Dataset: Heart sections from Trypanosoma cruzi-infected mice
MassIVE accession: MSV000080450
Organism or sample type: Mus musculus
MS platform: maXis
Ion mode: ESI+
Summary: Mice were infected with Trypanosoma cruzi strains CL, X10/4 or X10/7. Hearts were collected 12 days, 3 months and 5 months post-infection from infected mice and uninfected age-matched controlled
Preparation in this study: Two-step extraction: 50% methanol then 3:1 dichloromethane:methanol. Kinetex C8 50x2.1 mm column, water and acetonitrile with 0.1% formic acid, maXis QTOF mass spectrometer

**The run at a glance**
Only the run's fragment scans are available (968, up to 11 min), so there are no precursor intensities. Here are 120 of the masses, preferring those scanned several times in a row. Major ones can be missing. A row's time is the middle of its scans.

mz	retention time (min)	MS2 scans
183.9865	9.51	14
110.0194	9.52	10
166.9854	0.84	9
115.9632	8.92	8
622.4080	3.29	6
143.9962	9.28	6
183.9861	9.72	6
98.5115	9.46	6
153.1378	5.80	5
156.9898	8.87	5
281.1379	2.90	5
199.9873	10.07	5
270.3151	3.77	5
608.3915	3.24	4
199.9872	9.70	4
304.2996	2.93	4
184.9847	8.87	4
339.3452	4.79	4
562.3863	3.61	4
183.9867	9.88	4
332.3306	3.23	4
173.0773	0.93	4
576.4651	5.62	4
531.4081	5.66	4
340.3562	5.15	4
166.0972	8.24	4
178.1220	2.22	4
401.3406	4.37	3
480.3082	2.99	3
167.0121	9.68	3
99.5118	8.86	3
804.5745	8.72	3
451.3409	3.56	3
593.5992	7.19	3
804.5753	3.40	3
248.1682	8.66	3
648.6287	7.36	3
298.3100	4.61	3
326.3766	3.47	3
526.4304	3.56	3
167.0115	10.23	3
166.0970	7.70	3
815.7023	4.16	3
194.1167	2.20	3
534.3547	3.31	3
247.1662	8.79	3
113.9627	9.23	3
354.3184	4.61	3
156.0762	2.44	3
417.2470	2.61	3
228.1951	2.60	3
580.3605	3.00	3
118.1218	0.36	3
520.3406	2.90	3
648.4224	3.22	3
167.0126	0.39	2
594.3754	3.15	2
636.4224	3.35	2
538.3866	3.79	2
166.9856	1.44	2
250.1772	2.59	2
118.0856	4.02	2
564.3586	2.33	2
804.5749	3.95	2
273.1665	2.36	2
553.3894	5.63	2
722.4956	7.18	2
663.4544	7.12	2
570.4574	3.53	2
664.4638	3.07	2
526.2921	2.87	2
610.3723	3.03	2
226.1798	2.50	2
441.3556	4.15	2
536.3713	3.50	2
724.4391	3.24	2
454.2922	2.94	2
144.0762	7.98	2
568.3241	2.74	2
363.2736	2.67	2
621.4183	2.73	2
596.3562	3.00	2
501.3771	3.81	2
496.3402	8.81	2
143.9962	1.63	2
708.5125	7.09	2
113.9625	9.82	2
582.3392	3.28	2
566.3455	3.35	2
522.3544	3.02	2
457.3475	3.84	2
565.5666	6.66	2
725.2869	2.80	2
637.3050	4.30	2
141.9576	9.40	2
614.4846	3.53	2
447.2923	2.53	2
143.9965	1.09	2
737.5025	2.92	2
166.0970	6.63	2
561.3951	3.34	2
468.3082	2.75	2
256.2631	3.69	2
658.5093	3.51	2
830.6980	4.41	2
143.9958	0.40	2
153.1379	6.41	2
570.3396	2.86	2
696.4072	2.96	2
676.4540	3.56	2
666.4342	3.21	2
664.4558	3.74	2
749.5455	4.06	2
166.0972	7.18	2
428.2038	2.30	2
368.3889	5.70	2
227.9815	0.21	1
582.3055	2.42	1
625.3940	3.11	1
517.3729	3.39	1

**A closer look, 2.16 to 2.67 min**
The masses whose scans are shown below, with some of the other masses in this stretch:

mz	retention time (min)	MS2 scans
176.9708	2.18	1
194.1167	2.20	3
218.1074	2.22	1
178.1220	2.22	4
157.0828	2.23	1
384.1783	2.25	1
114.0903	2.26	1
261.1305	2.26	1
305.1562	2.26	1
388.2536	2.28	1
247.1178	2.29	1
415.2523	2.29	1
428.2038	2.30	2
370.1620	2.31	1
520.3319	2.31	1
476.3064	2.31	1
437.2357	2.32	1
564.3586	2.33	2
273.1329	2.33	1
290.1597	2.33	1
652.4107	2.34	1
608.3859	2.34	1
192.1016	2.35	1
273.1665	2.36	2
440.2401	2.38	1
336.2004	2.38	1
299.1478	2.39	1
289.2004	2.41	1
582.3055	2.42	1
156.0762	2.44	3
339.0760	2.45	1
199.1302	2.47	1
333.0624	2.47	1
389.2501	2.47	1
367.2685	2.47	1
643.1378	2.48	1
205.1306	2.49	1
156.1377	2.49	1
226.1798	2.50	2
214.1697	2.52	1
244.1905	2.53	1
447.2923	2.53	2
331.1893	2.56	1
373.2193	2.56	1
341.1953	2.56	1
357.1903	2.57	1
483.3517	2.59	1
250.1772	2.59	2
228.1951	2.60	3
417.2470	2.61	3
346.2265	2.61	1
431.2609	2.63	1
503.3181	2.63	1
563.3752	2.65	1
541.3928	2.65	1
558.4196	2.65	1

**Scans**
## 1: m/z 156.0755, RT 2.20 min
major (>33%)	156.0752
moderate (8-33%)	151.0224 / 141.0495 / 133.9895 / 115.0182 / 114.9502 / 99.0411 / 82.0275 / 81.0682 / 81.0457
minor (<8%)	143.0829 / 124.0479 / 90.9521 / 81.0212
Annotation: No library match. Formula: undetermined. Precursor loses CH4O to 124.0479.

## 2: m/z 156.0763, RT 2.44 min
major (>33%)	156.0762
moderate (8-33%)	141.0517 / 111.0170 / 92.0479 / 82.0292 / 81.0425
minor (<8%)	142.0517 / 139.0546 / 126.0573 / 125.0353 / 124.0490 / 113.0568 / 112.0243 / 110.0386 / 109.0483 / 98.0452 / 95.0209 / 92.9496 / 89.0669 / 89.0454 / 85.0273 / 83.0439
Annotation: Ion C6H10N3O2+, likely [M+H]+ of C6H9N3O2; structure open.
Structure candidates for C6H9N3O2 [M+H]+, most likely first:
  21% 4-Amino-2,6-dimethoxypyrimidine, COc1cc(N)nc(OC)n1
  79% something else
Assigned peaks:
  82.0292: C4H4NO+
  85.0273: C4H5O2+
  111.0170: C4H3N2O2+
  124.0490: C5H6N3O+
  125.0353: C5H5N2O2+
  156.0762: precursor

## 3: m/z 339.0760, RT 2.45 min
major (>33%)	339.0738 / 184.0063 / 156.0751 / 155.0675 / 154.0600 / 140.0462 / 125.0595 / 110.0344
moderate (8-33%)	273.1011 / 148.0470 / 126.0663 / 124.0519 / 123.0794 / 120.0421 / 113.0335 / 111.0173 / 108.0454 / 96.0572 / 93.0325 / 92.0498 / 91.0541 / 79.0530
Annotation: Ion C13H15N4O5S+, likely [M+H]+ of C13H14N4O5S; structure open. Likely class: Benzene and substituted derivatives.
Structure candidates for C13H14N4O5S [M+H]+, most likely first:
  25% COc1cc(NS(=O)(=O)c2ccc(NC=O)cc2)nc(OC)n1
  11% COc1cc(OC)nc(NS(=O)(=O)c2ccc(NC=O)cc2)n1 (in silico)
  3% COc1ncnc(NS(=O)(=O)c2ccc(NC=O)cc2)c1OC (in silico)
  61% something else
Assigned peaks:
  79.0530: C6H7+
  91.0541: C7H7+
  92.0498: C6H6N+
  93.0325: C6H5O+
  110.0344: C4H4N3O+
  111.0173: C4H3N2O2+
  113.0335: C4H5N2O2+
  123.0794: C8H11O+
  125.0595: C7H9O2+
  126.0663: C5H8N3O+
  154.0600: C6H8N3O2+
  156.0751: C6H10N3O2+
  184.0063: C7H6NO3S+
  339.0738: precursor

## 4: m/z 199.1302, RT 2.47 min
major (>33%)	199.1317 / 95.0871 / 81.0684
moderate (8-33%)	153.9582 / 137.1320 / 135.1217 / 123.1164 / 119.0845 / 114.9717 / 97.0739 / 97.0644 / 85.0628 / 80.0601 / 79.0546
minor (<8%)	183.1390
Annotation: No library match. Formula: undetermined.

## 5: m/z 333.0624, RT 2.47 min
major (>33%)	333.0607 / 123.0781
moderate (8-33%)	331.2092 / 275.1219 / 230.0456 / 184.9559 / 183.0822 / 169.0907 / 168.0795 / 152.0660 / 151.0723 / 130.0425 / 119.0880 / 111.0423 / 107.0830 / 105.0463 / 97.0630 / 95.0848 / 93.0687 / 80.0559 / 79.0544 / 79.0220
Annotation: Tentative composition C12H14N4NaO4S+. Another ion of the same compound would help confirm this.

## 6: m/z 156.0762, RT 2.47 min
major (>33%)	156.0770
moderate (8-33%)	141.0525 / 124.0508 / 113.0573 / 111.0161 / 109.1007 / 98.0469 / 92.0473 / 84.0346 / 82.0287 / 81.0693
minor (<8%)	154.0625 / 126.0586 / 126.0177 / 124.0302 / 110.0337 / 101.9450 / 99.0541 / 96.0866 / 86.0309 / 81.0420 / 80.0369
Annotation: Likely 4-Amino-2,6-dimethoxypyrimidine, COc1cc(N)nc(OC)n1 (C6H9N3O2, [M+H]+). Likely class: Diazines.
Structure candidates for C6H9N3O2 [M+H]+, most likely first:
  74% 4-Amino-2,6-dimethoxypyrimidine, COc1cc(N)nc(OC)n1
  26% something else
Assigned peaks:
  82.0287: C4H4NO+
  99.0541: C4H7N2O+
  110.0337: C4H4N3O+
  124.0508: C5H6N3O+
  156.0770: precursor

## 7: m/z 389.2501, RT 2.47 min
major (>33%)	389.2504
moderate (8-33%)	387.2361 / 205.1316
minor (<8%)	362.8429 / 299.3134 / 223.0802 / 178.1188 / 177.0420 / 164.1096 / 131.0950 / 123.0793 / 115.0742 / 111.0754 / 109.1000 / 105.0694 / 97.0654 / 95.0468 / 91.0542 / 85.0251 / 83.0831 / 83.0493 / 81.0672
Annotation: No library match. Formula: undetermined. By mass alone: 91.0542 C7H7+.

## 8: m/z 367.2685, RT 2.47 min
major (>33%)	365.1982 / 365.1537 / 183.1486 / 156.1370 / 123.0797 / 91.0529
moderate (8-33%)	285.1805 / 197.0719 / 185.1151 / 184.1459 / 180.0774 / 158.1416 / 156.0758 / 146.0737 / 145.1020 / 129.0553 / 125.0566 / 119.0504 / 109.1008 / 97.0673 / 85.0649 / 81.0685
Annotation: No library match. Formula: undetermined. By mass alone: 109.1008 C8H13+.

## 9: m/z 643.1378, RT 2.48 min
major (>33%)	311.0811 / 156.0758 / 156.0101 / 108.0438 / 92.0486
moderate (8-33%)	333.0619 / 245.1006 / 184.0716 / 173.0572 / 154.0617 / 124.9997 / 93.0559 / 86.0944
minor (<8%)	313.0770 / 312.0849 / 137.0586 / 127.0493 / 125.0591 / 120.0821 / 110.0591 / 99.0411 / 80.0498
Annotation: Composition C24H28N8NaO8S2+; not identified further. Likely class: Benzene and substituted derivatives.
Assigned peaks:
  80.0498: C5H6N+
  86.0944: C5H12N+
  92.0486: C6H6N+
  108.0438: C6H6NO+
  110.0591: C6H8NO+
  120.0821: C5H14NS+
  125.0591: C7H9O2+
  127.0493: C5H7N2O2+
  156.0101: C6H6NO2S+
  156.0758: C6H10N3O2+

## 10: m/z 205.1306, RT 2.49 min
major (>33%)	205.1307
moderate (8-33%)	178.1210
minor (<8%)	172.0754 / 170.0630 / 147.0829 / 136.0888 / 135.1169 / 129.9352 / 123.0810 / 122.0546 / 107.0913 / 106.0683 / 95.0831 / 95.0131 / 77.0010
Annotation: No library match. Formula: undetermined. By mass alone: 135.1169 C10H15+, 123.0810 C8H11O+.

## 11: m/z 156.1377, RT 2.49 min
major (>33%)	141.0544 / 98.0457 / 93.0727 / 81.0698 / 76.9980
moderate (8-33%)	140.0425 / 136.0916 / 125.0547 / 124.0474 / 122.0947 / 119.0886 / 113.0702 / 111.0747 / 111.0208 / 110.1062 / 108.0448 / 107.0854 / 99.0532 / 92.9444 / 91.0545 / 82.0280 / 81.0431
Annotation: Tentative composition C9H18NO+. A better scan would help confirm this. Some main peaks are unassigned, so the spectrum may be mixed.

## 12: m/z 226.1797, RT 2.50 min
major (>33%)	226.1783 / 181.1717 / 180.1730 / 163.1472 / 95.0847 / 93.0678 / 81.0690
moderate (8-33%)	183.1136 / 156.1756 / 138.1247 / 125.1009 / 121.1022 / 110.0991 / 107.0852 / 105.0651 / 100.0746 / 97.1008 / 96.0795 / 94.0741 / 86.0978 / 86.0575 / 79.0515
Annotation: Composition C13H24NO2+; not identified further.
Assigned peaks:
  81.0690: C6H9+
  93.0678: C7H9+
  95.0847: C7H11+
  96.0795: C6H10N+
  97.1008: C7H13+
  100.0746: C5H10NO+
  107.0852: C8H11+
  121.1022: C9H13+
  163.1472: C12H19+
  180.1730: C12H22N+
  226.1783: precursor

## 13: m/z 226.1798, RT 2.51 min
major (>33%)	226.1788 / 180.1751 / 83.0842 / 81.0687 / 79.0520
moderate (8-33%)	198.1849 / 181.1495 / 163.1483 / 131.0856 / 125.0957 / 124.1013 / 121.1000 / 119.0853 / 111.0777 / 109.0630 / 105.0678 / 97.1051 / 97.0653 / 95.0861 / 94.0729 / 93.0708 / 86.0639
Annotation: Composition C13H24NO2+; not identified further.
Assigned peaks:
  81.0687: C6H9+
  83.0842: C6H11+
  93.0708: C7H9+
  95.0861: C7H11+
  97.0653: C6H9O+
  105.0678: C8H9+
  109.0630: C7H9O+
  119.0853: C9H11+
  121.1000: C9H13+
  125.0957: C8H13O+
  131.0856: C10H11+
  163.1483: C12H19+
  180.1751: C12H22N+
  198.1849: C12H24NO+
  226.1788: precursor

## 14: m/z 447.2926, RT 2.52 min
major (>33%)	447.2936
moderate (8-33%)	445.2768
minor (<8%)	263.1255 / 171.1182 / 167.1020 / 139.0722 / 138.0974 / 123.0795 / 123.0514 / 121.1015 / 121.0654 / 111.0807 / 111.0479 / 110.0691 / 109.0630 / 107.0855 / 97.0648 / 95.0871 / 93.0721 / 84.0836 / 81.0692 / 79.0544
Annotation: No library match. Formula: undetermined. By mass alone: 121.1015 C9H13+, 107.0855 C8H11+, 79.0544 C6H7+.

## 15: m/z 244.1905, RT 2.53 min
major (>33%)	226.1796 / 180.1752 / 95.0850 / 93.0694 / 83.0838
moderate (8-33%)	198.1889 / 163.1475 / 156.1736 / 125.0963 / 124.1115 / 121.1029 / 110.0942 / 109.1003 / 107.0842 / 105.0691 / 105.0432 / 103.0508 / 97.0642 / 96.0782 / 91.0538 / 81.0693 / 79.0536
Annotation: Ion C13H26NO3+, likely [M+H]+ of C13H25NO3; structure open.
Structure candidates for C13H25NO3 [M+H]+, most likely first:
  13% 13-amino-13-oxotridecanoic acid, NC(=O)CCCCCCCCCCCC(=O)O (in silico)
  5% 12-formamidododecanoic acid, O=CNCCCCCCCCCCCC(=O)O
  82% something else
Assigned peaks:
  79.0536: C6H7+
  81.0693: C6H9+
  83.0838: C6H11+
  91.0538: C7H7+
  93.0694: C7H9+
  95.0850: C7H11+
  97.0642: C6H9O+
  105.0691: C8H9+
  107.0842: C8H11+
  109.1003: C8H13+
  124.1115: C8H14N+
  125.0963: C8H13O+
  156.1736: C10H22N+
  163.1475: C12H19+
  180.1752: C12H22N+
  226.1796: C13H24NO2+

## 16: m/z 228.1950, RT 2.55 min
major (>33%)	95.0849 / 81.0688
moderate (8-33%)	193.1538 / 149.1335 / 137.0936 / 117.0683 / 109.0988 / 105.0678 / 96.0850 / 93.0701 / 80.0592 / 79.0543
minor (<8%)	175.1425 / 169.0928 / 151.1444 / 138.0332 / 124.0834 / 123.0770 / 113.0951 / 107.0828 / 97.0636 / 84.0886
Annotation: Composition C13H26NO2+; not identified further.
Assigned peaks:
  79.0543: C6H7+
  81.0688: C6H9+
  93.0701: C7H9+
  95.0849: C7H11+
  97.0636: C6H9O+
  105.0678: C8H9+
  113.0951: C7H13O+
  117.0683: C9H9+

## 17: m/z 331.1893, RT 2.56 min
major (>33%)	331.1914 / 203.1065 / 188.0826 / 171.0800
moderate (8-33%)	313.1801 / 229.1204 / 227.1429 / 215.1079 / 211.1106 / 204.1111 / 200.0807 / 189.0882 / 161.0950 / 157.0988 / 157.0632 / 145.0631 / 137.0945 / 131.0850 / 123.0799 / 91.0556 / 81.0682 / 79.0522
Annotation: Composition C20H27O4+; not identified further.
Structure candidates for C20H26O4 [M+H]+, most likely first:
  45% 15-Hydroxy-7-oxodehydroabietic acid, CC(C)(O)c1ccc2c(c1)C(=O)CC1C(C)(C(=O)O)CCCC21C
  3% CC(C)c1cc2c(cc1O)C(=O)CC1C(C)(C(=O)O)CCCC21C
  52% something else
Assigned peaks:
  79.0522: C6H7+
  81.0682: C6H9+
  123.0799: C8H11O+
  131.0850: C10H11+
  137.0945: C9H13O+
  145.0631: C10H9O+
  157.0632: C11H9O+
  157.0988: C12H13+
  161.0950: C11H13O+
  171.0800: C12H11O+
  203.1065: C13H15O2+
  211.1106: C15H15O+
  227.1429: C16H19O+
  229.1204: C15H17O2+
  313.1801: C20H25O3+
  331.1914: precursor

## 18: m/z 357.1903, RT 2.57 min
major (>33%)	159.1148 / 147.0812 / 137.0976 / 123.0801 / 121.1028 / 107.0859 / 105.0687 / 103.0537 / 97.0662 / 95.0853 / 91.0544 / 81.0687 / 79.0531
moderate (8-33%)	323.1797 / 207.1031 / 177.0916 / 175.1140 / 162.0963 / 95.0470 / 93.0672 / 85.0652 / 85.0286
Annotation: Tentative composition C18H29O7+.
Assigned peaks:
  79.0531: C6H7+
  81.0687: C6H9+
  85.0286: C4H5O2+
  85.0652: C5H9O+
  91.0544: C7H7+
  95.0470: C6H7O+
  95.0853: C7H11+
  103.0537: C8H7+
  105.0687: C8H9+
  107.0859: C8H11+
  123.0801: C8H11O+
  147.0812: C10H11O+
  159.1148: C12H15+
  177.0916: C11H13O2+

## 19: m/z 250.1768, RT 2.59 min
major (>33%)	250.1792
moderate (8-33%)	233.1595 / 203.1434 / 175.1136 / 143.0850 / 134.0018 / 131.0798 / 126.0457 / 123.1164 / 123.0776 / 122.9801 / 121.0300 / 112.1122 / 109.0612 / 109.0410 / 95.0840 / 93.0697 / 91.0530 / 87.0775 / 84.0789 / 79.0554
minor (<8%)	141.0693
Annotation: Composition C13H25NNaO2+; not identified further. Another ion of the same compound would help confirm this.

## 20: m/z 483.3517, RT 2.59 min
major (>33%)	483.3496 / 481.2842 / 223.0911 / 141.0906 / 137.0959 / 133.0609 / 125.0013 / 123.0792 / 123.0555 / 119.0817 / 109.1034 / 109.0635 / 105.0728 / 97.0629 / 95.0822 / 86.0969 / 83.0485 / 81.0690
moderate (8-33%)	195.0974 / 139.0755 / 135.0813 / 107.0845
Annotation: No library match. Formula: undetermined. By mass alone: 86.0969 C5H12N+.

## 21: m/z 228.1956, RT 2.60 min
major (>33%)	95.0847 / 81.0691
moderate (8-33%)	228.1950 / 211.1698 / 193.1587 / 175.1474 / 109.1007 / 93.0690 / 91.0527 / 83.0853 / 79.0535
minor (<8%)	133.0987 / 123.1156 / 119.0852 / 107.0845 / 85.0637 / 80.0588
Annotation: Composition C13H26NO2+; not identified further.
Assigned peaks:
  79.0535: C6H7+
  81.0691: C6H9+
  83.0853: C6H11+
  85.0637: C5H9O+
  91.0527: C7H7+
  93.0690: C7H9+
  95.0847: C7H11+
  107.0845: C8H11+
  109.1007: C8H13+
  119.0852: C9H11+
  123.1156: C9H15+
  175.1474: C13H19+
  193.1587: C13H21O+
  211.1698: C13H23O2+
  228.1950: precursor

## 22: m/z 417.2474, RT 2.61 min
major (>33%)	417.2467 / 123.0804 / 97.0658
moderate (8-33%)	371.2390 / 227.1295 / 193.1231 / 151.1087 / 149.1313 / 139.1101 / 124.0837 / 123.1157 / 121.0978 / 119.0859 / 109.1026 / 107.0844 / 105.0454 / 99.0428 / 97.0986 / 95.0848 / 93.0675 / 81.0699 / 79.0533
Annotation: Tentative composition C21H37O8+.
Assigned peaks:
  79.0533: C6H7+
  81.0699: C6H9+
  95.0848: C7H11+
  97.0658: C6H9O+
  99.0428: C5H7O2+
  107.0844: C8H11+
  119.0859: C9H11+
  123.0804: C8H11O+
  123.1157: C9H15+
  139.1101: C9H15O+
  149.1313: C11H17+
  193.1231: C12H17O2+
  371.2390: C20H35O6+
  417.2467: precursor

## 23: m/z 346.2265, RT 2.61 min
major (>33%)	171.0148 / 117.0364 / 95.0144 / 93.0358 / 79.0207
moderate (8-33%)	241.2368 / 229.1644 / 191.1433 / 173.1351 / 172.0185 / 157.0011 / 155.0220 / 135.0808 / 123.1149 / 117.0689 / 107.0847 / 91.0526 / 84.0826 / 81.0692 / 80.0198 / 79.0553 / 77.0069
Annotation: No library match. Formula: undetermined. By mass alone: 79.0553 C6H7+.

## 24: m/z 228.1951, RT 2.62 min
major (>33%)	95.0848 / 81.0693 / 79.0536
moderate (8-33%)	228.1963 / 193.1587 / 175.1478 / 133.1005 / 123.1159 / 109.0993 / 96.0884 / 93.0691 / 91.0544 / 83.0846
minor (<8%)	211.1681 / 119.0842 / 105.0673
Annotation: Composition C13H26NO2+; not identified further.
Assigned peaks:
  79.0536: C6H7+
  81.0693: C6H9+
  83.0846: C6H11+
  91.0544: C7H7+
  93.0691: C7H9+
  95.0848: C7H11+
  109.0993: C8H13+
  119.0842: C9H11+
  123.1159: C9H15+
  133.1005: C10H13+
  175.1478: C13H19+
  193.1587: C13H21O+
  211.1681: C13H23O2+
  228.1963: precursor

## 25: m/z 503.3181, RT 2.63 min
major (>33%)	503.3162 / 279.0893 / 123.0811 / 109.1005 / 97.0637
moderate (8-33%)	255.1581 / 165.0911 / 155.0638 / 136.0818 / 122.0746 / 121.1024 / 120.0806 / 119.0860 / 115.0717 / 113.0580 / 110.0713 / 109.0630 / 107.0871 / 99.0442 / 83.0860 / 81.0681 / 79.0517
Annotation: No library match. Formula: undetermined. By mass alone: 123.0811 C8H11O+, 120.0806 C8H10N+, 83.0860 C6H11+.

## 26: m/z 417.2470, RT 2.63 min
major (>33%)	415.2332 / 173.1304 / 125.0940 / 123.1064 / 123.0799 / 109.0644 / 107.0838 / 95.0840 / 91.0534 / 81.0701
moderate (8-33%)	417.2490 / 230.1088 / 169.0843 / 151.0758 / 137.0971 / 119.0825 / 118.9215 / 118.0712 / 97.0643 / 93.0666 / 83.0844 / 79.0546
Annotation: Tentative composition C21H37O8+. A better scan would help confirm this.
Assigned peaks:
  79.0546: C6H7+
  81.0701: C6H9+
  83.0844: C6H11+
  91.0534: C7H7+
  95.0840: C7H11+
  97.0643: C6H9O+
  107.0838: C8H11+
  109.0644: C7H9O+
  123.0799: C8H11O+
  125.0940: C8H13O+
  151.0758: C9H11O2+
  169.0843: C9H13O3+
  173.1304: C13H17+
  417.2490: precursor

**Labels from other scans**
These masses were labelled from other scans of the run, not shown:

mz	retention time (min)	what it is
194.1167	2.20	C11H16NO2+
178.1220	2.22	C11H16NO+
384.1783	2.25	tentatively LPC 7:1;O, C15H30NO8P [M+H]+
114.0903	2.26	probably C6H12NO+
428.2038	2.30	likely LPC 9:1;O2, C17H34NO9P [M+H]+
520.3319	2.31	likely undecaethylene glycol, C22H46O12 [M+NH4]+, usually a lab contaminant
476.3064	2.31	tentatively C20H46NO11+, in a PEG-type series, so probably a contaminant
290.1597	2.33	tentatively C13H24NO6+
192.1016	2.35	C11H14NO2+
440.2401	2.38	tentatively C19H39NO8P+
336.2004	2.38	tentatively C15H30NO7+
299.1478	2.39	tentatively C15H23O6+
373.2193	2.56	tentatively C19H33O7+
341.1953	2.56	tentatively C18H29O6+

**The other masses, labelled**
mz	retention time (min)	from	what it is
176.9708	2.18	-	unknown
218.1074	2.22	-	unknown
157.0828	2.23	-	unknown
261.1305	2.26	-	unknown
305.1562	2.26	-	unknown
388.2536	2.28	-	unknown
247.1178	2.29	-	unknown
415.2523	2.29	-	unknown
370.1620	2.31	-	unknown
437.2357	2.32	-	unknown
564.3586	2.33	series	probably a PEG-type polymer or detergent, in a series 44.026 Da apart in neutral mass
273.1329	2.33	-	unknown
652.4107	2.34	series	probably a PEG-type polymer or detergent, in a series 44.026 Da apart in neutral mass
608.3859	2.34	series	probably a PEG-type polymer or detergent, in a series 44.026 Da apart in neutral mass
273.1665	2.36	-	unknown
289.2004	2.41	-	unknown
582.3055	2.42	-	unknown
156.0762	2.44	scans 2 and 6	likely 4-Amino-2,6-dimethoxypyrimidine, C6H9N3O2 [M+H]+
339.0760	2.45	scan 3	probably C13H14N4O5S [M+H]+
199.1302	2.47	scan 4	unknown
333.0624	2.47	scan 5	tentatively C12H14N4NaO4S+
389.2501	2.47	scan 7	unknown
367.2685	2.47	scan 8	unknown
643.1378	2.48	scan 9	C24H28N8NaO8S2+
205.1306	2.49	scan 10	unknown
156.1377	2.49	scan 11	tentatively C9H18NO+ (the spectrum may be mixed)
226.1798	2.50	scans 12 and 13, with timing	probably [M+H-H2O]+ of the molecule that gives 244.1905 (C13H25NO3)
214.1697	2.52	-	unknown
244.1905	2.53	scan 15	probably C13H25NO3 [M+H]+
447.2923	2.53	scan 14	unknown
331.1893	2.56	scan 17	C20H27O4+
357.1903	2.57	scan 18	tentatively C18H29O7+
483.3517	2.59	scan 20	unknown
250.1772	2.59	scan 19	probably C13H25NNaO2+
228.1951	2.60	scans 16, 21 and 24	C13H26NO2+
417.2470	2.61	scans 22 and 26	tentatively C21H37O8+
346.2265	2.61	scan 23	unknown
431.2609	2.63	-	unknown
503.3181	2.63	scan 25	unknown
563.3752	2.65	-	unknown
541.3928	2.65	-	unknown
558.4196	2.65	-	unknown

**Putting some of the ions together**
- At 2.53 min, 2 masses probably come from one molecule, C13H25NO3: 244.1905 [M+H]+ and 226.1798 [M+H-H2O]+.